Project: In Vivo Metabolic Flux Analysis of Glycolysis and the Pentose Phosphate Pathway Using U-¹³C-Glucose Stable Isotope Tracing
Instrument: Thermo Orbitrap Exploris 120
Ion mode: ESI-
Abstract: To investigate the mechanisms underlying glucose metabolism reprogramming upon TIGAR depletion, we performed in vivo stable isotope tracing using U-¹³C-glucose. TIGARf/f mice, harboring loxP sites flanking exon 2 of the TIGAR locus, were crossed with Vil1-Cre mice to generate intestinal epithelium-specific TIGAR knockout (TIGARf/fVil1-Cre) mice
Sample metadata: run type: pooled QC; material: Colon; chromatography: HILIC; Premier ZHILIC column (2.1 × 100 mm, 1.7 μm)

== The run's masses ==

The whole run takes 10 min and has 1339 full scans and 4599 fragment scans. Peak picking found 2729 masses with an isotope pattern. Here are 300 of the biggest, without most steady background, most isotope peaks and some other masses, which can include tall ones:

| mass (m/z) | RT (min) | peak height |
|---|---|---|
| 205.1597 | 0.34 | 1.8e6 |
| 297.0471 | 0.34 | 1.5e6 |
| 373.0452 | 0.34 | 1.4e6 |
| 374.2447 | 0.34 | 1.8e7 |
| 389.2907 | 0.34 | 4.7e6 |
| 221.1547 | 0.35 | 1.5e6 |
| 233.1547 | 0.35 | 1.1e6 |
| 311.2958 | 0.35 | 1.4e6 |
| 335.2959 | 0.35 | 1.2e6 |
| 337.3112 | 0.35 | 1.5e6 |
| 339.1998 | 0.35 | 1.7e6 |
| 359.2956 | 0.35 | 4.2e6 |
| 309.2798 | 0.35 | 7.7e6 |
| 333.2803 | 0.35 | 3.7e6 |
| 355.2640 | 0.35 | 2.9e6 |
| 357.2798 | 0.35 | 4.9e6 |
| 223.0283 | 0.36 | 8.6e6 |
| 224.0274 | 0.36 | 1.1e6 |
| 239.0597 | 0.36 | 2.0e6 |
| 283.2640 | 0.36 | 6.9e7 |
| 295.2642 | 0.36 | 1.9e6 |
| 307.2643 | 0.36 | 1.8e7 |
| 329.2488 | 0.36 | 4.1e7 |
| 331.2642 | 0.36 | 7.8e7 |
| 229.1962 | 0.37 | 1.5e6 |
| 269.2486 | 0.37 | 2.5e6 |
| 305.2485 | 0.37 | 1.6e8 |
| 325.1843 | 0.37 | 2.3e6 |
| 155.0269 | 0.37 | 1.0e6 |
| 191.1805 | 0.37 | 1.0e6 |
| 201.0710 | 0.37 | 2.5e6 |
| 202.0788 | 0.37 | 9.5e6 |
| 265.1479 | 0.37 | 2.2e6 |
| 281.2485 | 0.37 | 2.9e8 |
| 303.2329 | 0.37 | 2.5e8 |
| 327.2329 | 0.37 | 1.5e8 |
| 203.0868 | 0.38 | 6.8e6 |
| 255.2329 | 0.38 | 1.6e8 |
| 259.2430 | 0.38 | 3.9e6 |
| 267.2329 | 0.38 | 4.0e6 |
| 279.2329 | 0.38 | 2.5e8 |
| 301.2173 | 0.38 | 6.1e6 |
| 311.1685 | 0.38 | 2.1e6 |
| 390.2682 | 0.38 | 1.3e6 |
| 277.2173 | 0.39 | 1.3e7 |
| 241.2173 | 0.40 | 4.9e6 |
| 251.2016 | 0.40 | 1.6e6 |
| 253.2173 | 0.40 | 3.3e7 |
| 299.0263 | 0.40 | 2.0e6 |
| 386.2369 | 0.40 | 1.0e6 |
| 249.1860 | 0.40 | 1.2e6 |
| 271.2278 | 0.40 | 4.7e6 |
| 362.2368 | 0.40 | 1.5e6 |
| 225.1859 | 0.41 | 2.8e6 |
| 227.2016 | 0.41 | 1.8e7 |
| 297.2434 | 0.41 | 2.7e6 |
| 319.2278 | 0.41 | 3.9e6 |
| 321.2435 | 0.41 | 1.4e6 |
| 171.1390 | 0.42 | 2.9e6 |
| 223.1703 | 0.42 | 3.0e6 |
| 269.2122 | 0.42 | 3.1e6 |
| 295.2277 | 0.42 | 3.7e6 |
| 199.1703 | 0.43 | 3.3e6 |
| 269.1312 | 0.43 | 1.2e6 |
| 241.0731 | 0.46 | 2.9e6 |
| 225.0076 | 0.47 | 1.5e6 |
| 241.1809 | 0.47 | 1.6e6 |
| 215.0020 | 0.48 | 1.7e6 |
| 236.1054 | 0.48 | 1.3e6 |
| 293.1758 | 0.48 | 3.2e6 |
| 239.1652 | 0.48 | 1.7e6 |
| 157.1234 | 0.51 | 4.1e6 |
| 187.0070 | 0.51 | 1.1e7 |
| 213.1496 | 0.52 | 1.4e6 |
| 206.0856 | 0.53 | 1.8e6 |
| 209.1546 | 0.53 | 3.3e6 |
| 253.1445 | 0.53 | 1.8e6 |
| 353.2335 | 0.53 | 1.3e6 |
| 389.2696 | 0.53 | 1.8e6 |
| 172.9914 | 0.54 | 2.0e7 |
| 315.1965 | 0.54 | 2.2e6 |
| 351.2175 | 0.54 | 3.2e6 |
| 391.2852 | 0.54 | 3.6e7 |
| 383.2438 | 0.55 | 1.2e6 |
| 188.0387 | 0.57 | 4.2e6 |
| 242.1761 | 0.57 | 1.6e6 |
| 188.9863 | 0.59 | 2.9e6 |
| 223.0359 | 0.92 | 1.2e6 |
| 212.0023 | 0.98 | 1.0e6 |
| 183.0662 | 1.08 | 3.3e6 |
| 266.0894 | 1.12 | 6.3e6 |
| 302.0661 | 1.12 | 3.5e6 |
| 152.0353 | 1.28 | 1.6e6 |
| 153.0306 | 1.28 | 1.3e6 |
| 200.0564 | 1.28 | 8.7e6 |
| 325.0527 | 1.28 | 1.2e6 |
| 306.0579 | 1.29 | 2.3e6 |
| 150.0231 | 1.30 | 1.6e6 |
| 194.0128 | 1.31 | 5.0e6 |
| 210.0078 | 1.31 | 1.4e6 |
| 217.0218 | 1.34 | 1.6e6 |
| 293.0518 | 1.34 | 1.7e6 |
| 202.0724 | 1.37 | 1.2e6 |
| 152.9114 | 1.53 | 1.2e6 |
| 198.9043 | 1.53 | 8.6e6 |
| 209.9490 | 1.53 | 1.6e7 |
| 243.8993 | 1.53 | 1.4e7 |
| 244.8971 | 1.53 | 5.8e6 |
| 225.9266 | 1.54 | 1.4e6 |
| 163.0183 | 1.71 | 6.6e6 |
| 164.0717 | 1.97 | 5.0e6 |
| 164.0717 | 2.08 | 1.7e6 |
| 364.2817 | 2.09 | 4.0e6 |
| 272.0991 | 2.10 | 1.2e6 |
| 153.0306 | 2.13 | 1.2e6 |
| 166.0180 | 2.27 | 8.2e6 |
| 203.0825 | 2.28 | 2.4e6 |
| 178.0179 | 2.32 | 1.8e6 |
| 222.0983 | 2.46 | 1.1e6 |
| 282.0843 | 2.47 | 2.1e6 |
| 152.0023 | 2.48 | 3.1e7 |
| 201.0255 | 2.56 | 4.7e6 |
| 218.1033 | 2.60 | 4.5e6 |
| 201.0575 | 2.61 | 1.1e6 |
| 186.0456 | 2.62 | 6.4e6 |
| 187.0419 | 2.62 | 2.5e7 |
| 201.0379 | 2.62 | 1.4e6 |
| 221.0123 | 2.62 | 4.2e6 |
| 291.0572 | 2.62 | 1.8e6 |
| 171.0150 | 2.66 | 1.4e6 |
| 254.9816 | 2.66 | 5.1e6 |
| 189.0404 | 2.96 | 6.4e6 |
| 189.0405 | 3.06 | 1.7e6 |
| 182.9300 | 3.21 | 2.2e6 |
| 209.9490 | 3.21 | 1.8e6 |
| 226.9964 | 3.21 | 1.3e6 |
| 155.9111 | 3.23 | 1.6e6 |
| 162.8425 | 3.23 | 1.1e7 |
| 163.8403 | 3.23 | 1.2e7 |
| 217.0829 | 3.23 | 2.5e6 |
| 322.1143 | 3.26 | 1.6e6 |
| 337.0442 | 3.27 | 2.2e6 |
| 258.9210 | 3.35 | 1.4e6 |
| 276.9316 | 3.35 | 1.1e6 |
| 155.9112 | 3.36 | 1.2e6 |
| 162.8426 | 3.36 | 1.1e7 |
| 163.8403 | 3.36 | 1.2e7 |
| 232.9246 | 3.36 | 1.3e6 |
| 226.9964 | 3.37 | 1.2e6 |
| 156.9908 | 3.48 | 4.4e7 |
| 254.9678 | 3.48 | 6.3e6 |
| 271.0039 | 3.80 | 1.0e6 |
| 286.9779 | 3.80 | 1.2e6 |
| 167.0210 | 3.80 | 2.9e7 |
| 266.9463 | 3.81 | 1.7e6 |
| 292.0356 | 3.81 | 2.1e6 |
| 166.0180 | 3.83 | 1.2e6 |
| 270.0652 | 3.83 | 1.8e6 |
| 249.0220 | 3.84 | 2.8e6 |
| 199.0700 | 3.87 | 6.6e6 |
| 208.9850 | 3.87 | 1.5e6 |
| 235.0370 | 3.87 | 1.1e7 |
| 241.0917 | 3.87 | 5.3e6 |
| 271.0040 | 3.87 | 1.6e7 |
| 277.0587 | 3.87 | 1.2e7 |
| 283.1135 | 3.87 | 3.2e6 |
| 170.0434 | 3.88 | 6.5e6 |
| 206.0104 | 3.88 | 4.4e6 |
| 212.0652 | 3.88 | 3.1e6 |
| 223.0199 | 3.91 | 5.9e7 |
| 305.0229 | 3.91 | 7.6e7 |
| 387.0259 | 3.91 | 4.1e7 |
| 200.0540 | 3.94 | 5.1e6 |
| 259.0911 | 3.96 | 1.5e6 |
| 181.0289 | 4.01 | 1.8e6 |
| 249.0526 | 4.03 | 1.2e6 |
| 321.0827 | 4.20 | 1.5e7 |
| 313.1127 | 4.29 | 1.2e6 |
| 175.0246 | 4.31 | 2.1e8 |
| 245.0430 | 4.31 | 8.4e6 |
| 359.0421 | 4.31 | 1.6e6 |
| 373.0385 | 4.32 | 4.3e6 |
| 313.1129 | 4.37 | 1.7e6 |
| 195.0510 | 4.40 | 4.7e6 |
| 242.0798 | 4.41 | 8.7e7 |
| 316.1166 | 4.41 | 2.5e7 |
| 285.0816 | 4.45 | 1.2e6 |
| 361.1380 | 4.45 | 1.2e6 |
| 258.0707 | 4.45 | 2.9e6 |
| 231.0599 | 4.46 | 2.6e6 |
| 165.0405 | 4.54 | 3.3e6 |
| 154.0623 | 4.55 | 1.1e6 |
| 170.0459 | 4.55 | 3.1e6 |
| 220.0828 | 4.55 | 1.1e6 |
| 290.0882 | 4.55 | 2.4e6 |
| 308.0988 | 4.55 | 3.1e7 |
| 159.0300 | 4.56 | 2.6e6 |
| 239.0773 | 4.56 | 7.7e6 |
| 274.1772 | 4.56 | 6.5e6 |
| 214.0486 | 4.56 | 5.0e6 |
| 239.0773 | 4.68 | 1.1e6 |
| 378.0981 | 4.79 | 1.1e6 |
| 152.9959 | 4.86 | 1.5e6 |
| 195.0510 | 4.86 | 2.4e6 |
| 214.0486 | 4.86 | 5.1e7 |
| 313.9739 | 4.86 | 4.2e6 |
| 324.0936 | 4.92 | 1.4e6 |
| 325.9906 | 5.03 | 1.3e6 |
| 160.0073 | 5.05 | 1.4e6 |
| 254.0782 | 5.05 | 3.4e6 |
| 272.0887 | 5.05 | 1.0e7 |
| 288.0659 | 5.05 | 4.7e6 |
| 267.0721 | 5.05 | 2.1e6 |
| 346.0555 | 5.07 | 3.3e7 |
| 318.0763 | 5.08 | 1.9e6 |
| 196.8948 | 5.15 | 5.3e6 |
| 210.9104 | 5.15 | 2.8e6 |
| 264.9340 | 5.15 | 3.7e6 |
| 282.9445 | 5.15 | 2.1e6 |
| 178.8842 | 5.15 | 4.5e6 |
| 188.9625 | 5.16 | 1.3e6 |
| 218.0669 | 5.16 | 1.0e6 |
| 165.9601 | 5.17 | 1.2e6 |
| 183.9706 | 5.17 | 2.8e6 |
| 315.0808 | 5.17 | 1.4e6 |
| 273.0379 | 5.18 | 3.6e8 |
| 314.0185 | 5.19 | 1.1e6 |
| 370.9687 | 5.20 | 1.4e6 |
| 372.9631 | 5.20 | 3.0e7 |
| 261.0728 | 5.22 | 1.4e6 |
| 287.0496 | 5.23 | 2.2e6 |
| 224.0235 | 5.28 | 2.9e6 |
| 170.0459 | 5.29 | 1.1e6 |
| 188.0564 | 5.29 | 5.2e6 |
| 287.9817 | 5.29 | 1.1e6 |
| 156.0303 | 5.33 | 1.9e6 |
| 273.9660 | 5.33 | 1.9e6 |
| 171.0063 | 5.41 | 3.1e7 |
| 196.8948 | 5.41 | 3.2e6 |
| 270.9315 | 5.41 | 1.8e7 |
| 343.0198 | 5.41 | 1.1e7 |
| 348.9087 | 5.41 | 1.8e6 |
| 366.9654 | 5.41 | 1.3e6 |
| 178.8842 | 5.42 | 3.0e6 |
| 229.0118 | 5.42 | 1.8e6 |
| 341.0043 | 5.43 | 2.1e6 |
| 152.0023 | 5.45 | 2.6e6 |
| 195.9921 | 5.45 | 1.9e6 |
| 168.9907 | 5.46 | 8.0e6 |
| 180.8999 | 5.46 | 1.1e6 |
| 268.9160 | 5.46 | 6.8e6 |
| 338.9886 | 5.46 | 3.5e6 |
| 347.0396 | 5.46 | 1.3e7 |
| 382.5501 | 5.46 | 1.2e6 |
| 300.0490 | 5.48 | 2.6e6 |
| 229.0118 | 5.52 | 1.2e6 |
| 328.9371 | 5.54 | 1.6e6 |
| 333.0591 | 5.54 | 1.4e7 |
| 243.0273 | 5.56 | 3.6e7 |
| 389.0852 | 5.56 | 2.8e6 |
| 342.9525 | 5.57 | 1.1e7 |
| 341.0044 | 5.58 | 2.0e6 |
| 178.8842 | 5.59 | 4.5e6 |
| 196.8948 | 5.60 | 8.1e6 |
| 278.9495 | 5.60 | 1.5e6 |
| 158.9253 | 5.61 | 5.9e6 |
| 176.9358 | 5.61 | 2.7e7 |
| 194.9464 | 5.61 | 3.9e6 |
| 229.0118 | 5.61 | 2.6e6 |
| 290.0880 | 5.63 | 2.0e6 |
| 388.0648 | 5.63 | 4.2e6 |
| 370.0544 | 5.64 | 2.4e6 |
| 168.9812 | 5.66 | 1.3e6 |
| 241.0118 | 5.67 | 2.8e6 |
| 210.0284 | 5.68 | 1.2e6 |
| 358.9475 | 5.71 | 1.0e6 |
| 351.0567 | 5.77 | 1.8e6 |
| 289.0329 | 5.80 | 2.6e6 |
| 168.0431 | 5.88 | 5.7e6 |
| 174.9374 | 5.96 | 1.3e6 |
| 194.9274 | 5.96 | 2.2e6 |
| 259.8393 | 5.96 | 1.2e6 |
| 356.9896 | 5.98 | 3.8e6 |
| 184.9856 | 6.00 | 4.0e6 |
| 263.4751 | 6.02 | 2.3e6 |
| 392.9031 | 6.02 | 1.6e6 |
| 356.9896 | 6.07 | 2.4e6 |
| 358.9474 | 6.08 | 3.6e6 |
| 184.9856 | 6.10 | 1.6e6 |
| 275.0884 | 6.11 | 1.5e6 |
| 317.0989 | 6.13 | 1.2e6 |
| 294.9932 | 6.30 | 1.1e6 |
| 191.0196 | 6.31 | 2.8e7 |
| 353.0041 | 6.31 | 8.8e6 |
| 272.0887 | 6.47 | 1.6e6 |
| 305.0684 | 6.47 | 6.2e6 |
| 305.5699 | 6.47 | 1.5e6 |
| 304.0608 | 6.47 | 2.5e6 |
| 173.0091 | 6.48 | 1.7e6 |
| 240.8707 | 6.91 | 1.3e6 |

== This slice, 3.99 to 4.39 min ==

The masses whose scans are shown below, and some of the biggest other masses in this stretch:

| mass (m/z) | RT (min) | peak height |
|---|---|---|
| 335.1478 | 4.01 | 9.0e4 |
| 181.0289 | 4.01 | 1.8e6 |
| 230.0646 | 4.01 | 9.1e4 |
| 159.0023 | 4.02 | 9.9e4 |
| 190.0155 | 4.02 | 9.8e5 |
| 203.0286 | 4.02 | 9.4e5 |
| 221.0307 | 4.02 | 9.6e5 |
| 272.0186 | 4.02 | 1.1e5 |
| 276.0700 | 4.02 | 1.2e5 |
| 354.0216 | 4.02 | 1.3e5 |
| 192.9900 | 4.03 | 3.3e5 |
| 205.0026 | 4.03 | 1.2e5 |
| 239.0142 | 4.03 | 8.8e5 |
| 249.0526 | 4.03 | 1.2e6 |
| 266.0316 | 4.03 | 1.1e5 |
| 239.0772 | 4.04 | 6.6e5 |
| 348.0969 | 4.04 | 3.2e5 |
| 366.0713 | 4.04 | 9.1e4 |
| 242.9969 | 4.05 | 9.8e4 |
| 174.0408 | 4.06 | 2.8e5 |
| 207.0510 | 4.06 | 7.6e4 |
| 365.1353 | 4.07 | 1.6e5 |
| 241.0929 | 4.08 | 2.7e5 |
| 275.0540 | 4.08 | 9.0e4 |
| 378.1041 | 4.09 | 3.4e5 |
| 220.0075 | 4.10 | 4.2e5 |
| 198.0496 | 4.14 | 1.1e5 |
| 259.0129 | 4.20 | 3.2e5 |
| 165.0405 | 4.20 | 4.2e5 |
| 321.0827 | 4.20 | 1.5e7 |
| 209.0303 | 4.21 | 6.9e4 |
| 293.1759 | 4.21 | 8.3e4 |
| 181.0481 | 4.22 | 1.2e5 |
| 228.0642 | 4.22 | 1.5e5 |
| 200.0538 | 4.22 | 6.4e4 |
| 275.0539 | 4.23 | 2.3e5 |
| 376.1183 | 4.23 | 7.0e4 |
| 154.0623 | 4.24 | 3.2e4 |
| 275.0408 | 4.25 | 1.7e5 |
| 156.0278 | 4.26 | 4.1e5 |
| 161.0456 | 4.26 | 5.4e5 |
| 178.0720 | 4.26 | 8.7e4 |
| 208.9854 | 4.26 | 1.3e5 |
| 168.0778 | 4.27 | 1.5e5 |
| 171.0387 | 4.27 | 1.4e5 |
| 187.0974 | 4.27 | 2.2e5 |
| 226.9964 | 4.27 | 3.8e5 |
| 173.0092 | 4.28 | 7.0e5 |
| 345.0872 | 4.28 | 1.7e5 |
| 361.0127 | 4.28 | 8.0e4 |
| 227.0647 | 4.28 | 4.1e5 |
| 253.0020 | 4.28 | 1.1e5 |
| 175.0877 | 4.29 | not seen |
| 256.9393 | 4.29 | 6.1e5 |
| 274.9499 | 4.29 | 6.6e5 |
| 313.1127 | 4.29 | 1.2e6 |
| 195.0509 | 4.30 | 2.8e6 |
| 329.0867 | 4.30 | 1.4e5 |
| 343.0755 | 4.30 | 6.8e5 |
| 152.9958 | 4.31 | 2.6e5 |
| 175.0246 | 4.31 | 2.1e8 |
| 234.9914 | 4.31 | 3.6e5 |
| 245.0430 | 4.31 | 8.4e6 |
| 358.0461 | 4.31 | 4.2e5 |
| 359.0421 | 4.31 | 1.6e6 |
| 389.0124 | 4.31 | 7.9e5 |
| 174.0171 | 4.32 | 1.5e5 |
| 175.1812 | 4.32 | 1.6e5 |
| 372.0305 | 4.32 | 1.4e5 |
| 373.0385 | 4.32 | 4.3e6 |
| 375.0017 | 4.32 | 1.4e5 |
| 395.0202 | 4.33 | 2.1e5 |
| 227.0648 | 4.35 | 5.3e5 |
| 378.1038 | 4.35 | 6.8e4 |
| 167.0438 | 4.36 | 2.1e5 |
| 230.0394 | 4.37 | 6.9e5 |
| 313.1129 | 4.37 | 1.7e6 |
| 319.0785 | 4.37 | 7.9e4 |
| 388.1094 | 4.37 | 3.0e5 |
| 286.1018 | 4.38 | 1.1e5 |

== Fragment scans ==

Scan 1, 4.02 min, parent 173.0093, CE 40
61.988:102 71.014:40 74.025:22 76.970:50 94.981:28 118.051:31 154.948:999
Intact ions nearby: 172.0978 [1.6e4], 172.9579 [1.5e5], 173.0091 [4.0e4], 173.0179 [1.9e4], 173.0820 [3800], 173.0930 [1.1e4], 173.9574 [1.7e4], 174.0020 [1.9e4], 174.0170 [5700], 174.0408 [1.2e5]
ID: Composition C6H5O6-; not identified further. This scan alone may not settle the call. Some main peaks are unassigned, so the spectrum may be mixed. The spectrum may be mixed.

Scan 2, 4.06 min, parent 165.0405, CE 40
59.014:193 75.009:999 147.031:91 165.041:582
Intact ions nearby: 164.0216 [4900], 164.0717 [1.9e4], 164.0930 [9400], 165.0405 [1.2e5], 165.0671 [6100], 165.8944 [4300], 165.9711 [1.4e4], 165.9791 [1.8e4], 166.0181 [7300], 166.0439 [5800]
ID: C5H9O6-; most likely C5H10O6 as [M-H]-. No structure assigned. Likely class: Organooxygen compounds.
Structure candidates for C5H10O6 [M-H]-, most likely first:
Xylonic acid, O=C(O)C(O)C(O)C(O)CO 0.45
none of these 0.55
Fragment ions:
165.041 precursor
75.009 C2H3O3- (C3H6O3 lost)
59.014 C2H3O2- (C3H6O4 lost)

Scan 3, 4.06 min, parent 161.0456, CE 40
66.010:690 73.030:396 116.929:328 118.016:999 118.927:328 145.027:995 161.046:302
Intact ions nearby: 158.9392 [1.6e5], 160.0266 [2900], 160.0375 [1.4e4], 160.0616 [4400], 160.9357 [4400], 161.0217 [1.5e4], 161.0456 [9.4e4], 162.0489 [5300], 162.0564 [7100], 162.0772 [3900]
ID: Best ion formula, uncertain: C6H9O5-. This ion alone may not settle the call.

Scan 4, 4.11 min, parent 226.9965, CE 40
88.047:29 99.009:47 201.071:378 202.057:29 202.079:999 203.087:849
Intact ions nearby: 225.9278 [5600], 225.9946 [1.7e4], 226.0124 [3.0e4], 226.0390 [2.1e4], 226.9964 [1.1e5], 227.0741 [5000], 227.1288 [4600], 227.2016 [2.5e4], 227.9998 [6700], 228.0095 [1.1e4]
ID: Composition C6H8ClO7-; not identified further. This ion alone may not settle the call. Some main peaks are unassigned, so the spectrum may be mixed.

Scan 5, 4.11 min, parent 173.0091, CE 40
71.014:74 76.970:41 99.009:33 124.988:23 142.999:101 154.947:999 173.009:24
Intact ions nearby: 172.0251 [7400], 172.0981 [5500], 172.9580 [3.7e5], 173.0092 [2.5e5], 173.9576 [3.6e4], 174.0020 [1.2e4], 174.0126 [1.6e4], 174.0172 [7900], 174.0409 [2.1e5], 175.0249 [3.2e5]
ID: Composition C6H5O6-; not identified further. This scan alone may not settle the call. Some main peaks are unassigned, so the spectrum may be mixed. The spectrum may be mixed.

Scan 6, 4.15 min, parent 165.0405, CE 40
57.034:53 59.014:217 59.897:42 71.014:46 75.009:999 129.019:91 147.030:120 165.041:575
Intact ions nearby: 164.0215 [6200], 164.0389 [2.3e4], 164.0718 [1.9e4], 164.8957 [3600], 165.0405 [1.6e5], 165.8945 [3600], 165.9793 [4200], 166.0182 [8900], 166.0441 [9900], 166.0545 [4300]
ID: C5H9O6-; most likely C5H10O6 as [M-H]-. No structure assigned. Likely class: Organooxygen compounds.
Structure candidates for C5H10O6 [M-H]-, most likely first:
Xylonic acid, O=C(O)C(O)C(O)C(O)CO 0.45
none of these 0.55
Fragment ions:
165.041 precursor
147.030 C5H7O5- (H2O lost)
129.019 C5H5O4- (2 H2O lost)
75.009 C2H3O3- (C3H6O3 lost)
71.014 C3H3O2- (C2H6O4 lost)
59.014 C2H3O2- (C3H6O4 lost)
57.034 C3H5O- (C2H4O5 lost)

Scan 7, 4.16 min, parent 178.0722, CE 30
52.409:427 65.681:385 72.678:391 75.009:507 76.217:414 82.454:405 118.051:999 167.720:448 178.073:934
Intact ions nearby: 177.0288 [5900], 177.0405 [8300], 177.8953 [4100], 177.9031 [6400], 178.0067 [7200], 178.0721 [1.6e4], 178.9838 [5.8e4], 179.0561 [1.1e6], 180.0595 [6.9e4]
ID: Composition C6H12NO5-; not identified further. This scan alone may not settle the call. Some main peaks are unassigned, so the spectrum may be mixed. The spectrum may be mixed.

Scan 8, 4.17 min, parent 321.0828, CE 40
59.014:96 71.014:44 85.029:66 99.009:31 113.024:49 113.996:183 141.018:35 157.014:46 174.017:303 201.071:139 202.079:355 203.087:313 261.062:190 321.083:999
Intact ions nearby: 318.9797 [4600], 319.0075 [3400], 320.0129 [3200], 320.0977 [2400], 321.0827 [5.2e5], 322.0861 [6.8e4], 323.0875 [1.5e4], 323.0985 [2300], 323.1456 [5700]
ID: Best ion formula, uncertain: C12H17O10-. This spectrum alone may not be enough to confirm it.
Fragment ions:
321.083 precursor
261.062 C10H13O8- (C2H4O2 lost)
174.017 C6H6O6-•
157.014 C6H5O5- (C6H12O5 lost)
113.996 C4H2O4-•
113.024 C5H5O3-
99.009 C4H3O3-
85.029 C4H5O2-
71.014 C3H3O2-
59.014 C2H3O2-

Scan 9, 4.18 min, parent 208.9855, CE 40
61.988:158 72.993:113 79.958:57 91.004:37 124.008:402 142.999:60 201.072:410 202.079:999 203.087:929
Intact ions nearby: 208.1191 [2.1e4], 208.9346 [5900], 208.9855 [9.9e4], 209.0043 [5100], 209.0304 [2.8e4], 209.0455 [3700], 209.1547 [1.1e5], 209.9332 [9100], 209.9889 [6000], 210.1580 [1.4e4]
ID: Best ion formula, uncertain: C6H6ClO6-. This ion alone may not settle the call. Some main peaks are unassigned, so the spectrum may be mixed. The spectrum may be mixed.

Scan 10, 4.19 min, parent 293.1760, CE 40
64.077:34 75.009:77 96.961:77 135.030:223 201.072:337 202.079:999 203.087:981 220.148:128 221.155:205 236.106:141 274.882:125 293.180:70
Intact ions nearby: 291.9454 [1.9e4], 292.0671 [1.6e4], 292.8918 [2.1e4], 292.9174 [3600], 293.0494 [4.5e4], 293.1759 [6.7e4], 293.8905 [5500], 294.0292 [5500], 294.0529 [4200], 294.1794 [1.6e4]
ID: Best ion formula, uncertain: C17H25O4-. Some main peaks are unassigned, so the spectrum may be mixed. The spectrum may be mixed.

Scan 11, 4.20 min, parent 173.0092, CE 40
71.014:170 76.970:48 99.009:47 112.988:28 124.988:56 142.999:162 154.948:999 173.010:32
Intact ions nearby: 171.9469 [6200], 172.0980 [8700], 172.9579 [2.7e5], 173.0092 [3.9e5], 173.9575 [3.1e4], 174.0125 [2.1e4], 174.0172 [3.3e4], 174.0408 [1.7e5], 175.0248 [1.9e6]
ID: Composition C6H5O6-; not identified further. Some main peaks are unassigned, so the spectrum may be mixed.

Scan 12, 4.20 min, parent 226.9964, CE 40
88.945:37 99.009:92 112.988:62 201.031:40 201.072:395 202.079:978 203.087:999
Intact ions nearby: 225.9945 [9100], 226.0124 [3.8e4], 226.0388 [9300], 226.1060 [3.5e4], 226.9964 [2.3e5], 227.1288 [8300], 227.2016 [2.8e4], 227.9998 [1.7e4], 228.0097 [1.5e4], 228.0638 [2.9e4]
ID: Composition C6H8ClO7-; not identified further. This ion alone may not settle the call. Some main peaks are unassigned, so the spectrum may be mixed.

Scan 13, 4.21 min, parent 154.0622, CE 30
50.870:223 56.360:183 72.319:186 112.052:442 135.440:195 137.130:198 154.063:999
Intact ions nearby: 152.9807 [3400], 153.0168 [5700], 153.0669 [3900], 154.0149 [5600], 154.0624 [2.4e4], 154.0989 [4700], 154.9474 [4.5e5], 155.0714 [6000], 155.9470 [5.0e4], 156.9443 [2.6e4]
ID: Composition C6H8N3O2-; not identified further. This scan alone may not settle the call.

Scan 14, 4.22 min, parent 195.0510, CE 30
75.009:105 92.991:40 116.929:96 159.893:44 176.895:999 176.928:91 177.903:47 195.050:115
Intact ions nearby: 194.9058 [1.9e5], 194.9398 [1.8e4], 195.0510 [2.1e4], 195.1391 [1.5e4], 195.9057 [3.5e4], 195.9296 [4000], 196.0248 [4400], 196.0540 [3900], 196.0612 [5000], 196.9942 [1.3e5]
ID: Best ion formula, uncertain: C6H11O7-. The spectrum may be mixed.

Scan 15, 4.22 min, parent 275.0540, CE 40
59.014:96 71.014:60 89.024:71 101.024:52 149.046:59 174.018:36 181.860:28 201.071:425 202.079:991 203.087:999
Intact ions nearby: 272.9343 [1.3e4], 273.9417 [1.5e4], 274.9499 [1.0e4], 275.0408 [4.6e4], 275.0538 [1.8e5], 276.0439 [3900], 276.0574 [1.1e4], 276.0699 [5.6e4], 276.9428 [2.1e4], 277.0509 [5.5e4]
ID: Formula candidates: C18H11OS- 0.12. By mass alone: 101.024 C4H5O3-, 89.024 C3H5O3-, 71.014 C3H3O2-, 59.014 C2H3O2-.

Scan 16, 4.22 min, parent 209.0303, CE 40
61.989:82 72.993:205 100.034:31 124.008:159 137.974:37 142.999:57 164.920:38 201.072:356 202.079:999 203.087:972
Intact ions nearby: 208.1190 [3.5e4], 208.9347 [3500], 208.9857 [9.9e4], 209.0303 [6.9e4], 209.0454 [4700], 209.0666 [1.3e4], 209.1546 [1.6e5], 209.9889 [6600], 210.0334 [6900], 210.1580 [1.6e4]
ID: Composition C6H9O8-; not identified further. Some main peaks are unassigned, so the spectrum may be mixed. The spectrum may be mixed.

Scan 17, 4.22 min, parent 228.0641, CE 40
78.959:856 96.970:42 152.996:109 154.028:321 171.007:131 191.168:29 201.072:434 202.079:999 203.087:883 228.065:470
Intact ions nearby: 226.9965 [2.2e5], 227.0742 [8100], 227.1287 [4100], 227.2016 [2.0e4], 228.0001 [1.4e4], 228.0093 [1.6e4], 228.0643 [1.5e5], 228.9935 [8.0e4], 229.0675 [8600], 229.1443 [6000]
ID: Composition C6H15NO6P-; not identified further. Some main peaks are unassigned, so the spectrum may be mixed.

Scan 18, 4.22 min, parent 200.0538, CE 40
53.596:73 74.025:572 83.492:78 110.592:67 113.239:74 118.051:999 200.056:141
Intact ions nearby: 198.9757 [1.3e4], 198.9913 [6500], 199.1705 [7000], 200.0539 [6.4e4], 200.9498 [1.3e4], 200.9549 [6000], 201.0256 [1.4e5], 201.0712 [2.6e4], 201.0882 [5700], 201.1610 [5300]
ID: Composition C6H11NNaO5-; not identified further. This ion alone may not settle the call.
Fragment ions:
200.056 precursor
118.051 C4H8NO3- (C2H3NaO2 lost)
74.025 C2H4NO2- (C4H7NaO3 lost)

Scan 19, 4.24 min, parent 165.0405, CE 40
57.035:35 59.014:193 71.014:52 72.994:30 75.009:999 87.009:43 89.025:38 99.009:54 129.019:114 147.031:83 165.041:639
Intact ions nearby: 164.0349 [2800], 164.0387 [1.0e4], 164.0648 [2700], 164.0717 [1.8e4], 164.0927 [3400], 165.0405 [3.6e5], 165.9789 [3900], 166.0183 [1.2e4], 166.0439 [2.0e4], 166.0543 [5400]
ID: Likely Xylonic acid, O=C(O)C(O)C(O)C(O)CO (C5H10O6, [M-H]-). Likely class: Organooxygen compounds.
Structure candidates for C5H10O6 [M-H]-, most likely first:
Xylonic acid, O=C(O)C(O)C(O)C(O)CO 0.78
none of these 0.22
Fragment ions:
165.041 precursor
147.031 C5H7O5- (H2O lost)
129.019 C5H5O4- (2 H2O lost)
99.009 C4H3O3-
87.009 C3H3O3- (C2H6O3 lost)
75.009 C2H3O3- (C3H6O3 lost)
71.014 C3H3O2- (C2H6O4 lost)
59.014 C2H3O2- acetate or sugar cross-ring ion

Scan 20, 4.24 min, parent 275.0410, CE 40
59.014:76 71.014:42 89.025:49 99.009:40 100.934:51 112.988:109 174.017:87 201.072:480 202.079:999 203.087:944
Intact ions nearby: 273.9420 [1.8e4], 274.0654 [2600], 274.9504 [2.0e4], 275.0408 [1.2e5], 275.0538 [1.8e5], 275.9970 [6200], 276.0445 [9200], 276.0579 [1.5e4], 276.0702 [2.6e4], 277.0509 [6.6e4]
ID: By mass alone: 59.014 C2H3O2-. The spectrum may be mixed.

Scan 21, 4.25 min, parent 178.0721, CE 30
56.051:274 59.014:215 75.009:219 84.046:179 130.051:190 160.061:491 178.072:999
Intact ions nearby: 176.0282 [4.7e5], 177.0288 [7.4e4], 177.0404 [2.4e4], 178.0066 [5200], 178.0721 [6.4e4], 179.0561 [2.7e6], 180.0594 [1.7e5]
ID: Composition C6H12NO5-; not identified further.
Structure candidates for C6H13NO5 [M-H]-, most likely first:
Tricine, O=C(O)CNC(CO)(CO)CO 0.49
2-(2,3,4-trihydroxybutylamino)acetic acid, O=C(O)CNCC(O)C(O)CO 0.13
O=C(O)C[N+]([O-])(CCO)CCO (in silico) 0.03
none of these 0.35
Fragment ions:
178.072 precursor
160.061 C6H10NO4- (H2O lost)
130.051 C5H8NO3- (CH4O2 lost)
84.046 C4H6NO- (C2H6O4 lost)
75.009 C2H3O3- (C4H9NO2 lost)
59.014 C2H3O2- (C4H9NO3 lost)
56.051 C3H6N- (C3H6O5 lost)

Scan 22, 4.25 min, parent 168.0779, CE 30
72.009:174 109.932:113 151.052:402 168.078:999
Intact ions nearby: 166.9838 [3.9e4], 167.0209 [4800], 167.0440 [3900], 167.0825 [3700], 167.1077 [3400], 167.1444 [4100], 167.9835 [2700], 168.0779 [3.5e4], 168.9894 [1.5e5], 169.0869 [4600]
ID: [M-H]- of C7H11N3O2; a weak lead is 1-Methyl-L-histidine, Cn1cnc(CC(N)C(=O)O)c1 or something close to it. Likely class: Carboxylic acids and derivatives.
Fragment ions:
168.078 precursor
151.052 C7H7N2O2- (NH3 lost)
72.009 C2H2NO2- (C5H8N2 lost)

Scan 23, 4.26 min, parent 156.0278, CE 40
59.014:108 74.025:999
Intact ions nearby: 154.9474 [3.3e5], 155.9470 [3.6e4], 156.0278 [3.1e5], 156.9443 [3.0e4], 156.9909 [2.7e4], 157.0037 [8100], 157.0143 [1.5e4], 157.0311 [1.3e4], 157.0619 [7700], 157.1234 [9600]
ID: Best ion formula, uncertain: C4H7NNaO4-. This ion alone may not settle the call.
Fragment ions:
74.025 C2H4NO2- (C2H3NaO2 lost)
59.014 C2H3O2- (C2H4NNaO2 lost)

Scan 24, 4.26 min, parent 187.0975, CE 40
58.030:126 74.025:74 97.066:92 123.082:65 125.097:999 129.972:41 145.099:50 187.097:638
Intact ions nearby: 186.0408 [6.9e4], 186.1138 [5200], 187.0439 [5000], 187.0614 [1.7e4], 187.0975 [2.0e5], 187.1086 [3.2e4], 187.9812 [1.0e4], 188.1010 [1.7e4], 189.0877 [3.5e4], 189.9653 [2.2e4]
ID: Likely Azelaic acid, O=C(O)CCCCCCCC(=O)O (C9H16O4, [M-H]-). Likely class: Fatty Acyls.
Structure candidates for C9H16O4 [M-H]-, most likely first:
Azelaic acid, O=C(O)CCCCCCCC(=O)O 0.89
none of these 0.11
Fragment ions:
187.097 precursor
125.097 C8H13O- (CH2O3 lost)
123.082 C8H11O- (CH2O2 + H2O lost)
97.066 C6H9O- (C3H6O3 lost)

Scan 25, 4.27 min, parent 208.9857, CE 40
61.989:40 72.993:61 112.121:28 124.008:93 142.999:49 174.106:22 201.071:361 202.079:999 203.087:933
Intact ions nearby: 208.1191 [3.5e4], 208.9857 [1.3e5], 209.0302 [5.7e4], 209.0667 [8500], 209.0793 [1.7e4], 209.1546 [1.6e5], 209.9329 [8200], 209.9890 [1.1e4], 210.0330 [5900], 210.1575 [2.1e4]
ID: Composition C6H6ClO6-; not identified further. This ion alone may not settle the call. Some main peaks are unassigned, so the spectrum may be mixed. The spectrum may be mixed.

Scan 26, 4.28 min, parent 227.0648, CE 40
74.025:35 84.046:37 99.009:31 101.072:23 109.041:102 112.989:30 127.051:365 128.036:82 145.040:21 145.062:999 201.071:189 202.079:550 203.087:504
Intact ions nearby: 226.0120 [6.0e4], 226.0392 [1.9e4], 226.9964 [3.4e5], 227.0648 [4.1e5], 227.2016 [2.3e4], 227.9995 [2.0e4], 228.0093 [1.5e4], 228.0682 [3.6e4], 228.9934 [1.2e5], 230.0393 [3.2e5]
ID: Likely alanyl-L-alanine, CC(N)C(=O)NC(C)C(=O)O or a close isomer (C6H12N2O3, [M-H+HCOONa]-). This ion alone may not settle the call.
Fragment ions:
145.062 C5H9N2O3- (C2H3NaO2 lost)
128.036 C5H6NO3- (C2H6NNaO2 lost)
127.051 C5H7N2O2- (C2H5NaO3 lost)
109.041 C5H5N2O-

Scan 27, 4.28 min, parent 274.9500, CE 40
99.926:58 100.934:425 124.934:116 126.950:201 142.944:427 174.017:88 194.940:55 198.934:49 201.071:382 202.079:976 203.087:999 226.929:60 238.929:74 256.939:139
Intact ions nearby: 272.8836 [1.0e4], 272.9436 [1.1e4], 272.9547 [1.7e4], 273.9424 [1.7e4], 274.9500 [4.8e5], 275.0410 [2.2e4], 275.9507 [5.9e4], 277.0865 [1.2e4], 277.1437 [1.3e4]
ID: Likely inorganic or metal-containing ion.

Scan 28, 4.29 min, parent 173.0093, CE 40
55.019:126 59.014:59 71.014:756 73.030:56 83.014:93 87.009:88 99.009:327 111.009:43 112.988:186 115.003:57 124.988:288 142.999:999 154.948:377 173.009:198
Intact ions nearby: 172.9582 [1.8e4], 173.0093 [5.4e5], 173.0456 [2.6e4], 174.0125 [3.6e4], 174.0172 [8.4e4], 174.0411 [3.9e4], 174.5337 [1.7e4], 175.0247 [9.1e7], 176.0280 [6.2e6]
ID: Level 2: Dehydroascorbic acid | C6H6O6 | [M-H]- | O=C1OC(C(O)CO)C(=O)C1=O. Class: Organoheterocyclic compounds / Lactones.
Fragment ions:
173.009 precursor
142.999 C5H3O5- (CH2O lost)
115.003 C4H3O4- (C2H2O2 lost)
112.988 C4HO4- (C2H4O2 lost)
111.009 C5H3O3- (CH2O3 lost)
99.009 C4H3O3- (C2H2O3 lost)
87.009 C3H3O3- (C3H2O3 lost)
83.014 C4H3O2- (C2H2O4 lost)
73.030 C3H5O2- (C3O4 lost)
71.014 C3H3O2- (C3H2O4 lost)
59.014 C2H3O2- acetate or sugar cross-ring ion
55.019 C3H3O- (C3H2O5 lost)

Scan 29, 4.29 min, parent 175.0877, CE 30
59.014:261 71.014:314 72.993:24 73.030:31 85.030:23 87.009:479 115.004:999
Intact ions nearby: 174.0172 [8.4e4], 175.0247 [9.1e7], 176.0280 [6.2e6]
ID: Unknown. The spectrum may be mixed.

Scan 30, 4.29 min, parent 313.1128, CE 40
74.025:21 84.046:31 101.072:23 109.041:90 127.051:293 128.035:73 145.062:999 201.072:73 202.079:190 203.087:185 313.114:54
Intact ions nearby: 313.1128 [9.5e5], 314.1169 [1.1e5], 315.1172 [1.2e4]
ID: By mass alone: 145.062 C5H9N2O3-, 128.035 C5H6NO3-, 127.051 C5H7N2O2-, 109.041 C5H5N2O-.

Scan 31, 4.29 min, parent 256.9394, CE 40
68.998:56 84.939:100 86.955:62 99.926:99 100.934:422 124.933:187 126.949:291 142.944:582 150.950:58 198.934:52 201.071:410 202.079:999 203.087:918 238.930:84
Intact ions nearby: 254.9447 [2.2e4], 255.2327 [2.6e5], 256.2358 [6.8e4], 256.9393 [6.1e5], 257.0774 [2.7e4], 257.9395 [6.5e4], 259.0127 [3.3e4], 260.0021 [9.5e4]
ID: Likely inorganic or metal-containing ion.

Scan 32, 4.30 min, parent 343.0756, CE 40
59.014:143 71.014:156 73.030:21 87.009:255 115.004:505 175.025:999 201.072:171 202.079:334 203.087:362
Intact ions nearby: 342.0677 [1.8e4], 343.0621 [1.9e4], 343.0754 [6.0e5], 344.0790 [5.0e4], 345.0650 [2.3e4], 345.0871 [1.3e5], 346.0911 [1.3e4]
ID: By mass alone: 115.004 C4H3O4-, 87.009 C3H3O3-, 71.014 C3H3O2-, 59.014 C2H3O2-.

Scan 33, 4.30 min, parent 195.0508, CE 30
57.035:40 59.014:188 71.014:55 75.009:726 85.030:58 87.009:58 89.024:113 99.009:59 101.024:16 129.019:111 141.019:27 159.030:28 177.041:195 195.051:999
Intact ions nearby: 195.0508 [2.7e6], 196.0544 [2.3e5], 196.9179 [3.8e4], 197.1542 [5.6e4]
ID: Formula C6H12O7, ion [M-H]-. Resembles Gluconic acid (O=C(O)C(O)C(O)C(O)C(O)CO) but not peak for peak; possibly an isomer. Compound class: Organic oxygen compounds > Organooxygen compounds.
Fragment ions:
195.051 precursor
177.041 C6H9O6- (H2O lost)
159.030 C6H7O5- (2 H2O lost)
129.019 C5H5O4-
99.009 C4H3O3-
89.024 C3H5O3- (C3H6O4 lost)
87.009 C3H3O3- (C3H8O4 lost)
85.030 C4H5O2- (C2H6O5 lost)
75.009 C2H3O3- (C4H8O4 lost)
71.014 C3H3O2- (C3H8O5 lost)
59.014 C2H3O2- (C4H8O5 lost)
57.035 C3H5O- (C3H6O6 lost)

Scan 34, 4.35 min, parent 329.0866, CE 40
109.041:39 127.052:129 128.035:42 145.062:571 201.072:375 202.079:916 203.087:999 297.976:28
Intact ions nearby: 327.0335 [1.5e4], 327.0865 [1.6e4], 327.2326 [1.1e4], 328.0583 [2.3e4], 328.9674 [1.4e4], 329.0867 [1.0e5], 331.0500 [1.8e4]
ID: Formula candidates: C13H12F3N4O3- 0.63. The first would be C13H13F3N4O3 as [M-H]-. If C13H12F3N4O3-: assigned ions: 145.062 C5H9N2O3-, 128.035 C5H6NO3-.

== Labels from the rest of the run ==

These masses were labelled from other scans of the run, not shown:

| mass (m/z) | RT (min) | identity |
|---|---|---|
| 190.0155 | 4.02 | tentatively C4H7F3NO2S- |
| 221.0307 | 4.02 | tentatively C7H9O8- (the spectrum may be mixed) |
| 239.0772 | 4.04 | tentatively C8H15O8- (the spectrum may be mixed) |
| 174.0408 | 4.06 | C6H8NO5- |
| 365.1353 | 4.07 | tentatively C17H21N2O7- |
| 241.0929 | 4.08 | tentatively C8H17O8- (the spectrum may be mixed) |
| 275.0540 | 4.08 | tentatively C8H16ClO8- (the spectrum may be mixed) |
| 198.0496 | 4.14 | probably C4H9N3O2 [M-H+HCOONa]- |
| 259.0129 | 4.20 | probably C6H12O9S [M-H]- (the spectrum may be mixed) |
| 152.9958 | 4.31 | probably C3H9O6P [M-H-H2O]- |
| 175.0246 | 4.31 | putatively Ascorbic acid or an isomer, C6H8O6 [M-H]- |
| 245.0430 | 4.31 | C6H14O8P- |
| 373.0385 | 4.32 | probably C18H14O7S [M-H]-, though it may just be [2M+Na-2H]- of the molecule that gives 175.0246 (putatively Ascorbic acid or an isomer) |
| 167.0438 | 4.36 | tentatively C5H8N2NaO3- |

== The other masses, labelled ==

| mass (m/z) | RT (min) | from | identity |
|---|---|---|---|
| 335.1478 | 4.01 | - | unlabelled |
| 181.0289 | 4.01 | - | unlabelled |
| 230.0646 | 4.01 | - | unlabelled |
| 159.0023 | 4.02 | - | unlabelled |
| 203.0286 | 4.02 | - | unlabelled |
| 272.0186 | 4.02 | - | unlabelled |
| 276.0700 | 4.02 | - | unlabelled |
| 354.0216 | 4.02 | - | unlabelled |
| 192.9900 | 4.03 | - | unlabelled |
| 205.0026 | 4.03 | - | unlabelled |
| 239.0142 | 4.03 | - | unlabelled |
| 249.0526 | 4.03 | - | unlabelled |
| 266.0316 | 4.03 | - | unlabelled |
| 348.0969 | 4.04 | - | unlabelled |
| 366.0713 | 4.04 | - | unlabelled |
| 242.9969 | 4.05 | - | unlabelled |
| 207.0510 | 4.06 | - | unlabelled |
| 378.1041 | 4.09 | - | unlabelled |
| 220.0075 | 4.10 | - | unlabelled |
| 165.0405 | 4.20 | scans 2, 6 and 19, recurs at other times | likely Xylonic acid, C5H10O6 [M-H]- (perhaps background, or a peak's tail) |
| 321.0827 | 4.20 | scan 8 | tentatively C12H17O10- |
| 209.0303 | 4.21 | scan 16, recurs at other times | probably C6H9O8- (the spectrum may be mixed) (perhaps background, or a peak's tail) |
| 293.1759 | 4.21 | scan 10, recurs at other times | tentatively C17H25O4- (the spectrum may be mixed) (perhaps background, or a peak's tail) |
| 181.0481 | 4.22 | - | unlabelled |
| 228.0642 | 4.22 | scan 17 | probably C6H15NO6P- (the spectrum may be mixed) |
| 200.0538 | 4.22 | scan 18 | probably C6H11NNaO5- |
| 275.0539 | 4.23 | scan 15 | unlabelled |
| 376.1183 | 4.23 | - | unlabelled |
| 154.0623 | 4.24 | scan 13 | probably C6H8N3O2- |
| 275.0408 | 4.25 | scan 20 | unlabelled |
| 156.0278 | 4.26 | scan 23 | tentatively C4H7NNaO4- |
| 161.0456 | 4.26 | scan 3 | tentatively C6H9O5- |
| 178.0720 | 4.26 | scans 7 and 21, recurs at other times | probably C6H12NO5- (the spectrum may be mixed) (perhaps background, or a peak's tail) |
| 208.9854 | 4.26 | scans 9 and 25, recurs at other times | tentatively C6H6ClO6- (the spectrum may be mixed) (perhaps background, or a peak's tail) |
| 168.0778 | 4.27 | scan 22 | tentatively 1-Methyl-L-histidine or an isomer, C7H11N3O2 [M-H]- |
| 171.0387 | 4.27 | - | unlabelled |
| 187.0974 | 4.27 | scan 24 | likely Azelaic acid, C9H16O4 [M-H]- |
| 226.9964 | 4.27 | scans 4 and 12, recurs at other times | probably C6H8ClO7- (the spectrum may be mixed) (perhaps background, or a peak's tail) |
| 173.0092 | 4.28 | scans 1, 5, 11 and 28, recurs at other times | putatively Dehydroascorbic acid, C6H6O6 [M-H]- (perhaps background, or a peak's tail) |
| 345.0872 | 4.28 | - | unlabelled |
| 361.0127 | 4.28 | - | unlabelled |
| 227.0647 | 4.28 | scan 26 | likely alanyl-L-alanine or an isomer, C6H12N2O3 [M-H+HCOONa]- |
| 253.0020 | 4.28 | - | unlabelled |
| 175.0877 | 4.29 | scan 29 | unlabelled |
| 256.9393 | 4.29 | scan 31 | probably an inorganic or metal-containing ion |
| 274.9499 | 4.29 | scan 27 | probably an inorganic or metal-containing ion |
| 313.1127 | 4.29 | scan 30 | unlabelled |
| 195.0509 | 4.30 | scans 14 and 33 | tentatively Gluconic acid or an isomer, C6H12O7 [M-H]- |
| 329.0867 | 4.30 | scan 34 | unlabelled |
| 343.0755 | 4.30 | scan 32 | unlabelled |
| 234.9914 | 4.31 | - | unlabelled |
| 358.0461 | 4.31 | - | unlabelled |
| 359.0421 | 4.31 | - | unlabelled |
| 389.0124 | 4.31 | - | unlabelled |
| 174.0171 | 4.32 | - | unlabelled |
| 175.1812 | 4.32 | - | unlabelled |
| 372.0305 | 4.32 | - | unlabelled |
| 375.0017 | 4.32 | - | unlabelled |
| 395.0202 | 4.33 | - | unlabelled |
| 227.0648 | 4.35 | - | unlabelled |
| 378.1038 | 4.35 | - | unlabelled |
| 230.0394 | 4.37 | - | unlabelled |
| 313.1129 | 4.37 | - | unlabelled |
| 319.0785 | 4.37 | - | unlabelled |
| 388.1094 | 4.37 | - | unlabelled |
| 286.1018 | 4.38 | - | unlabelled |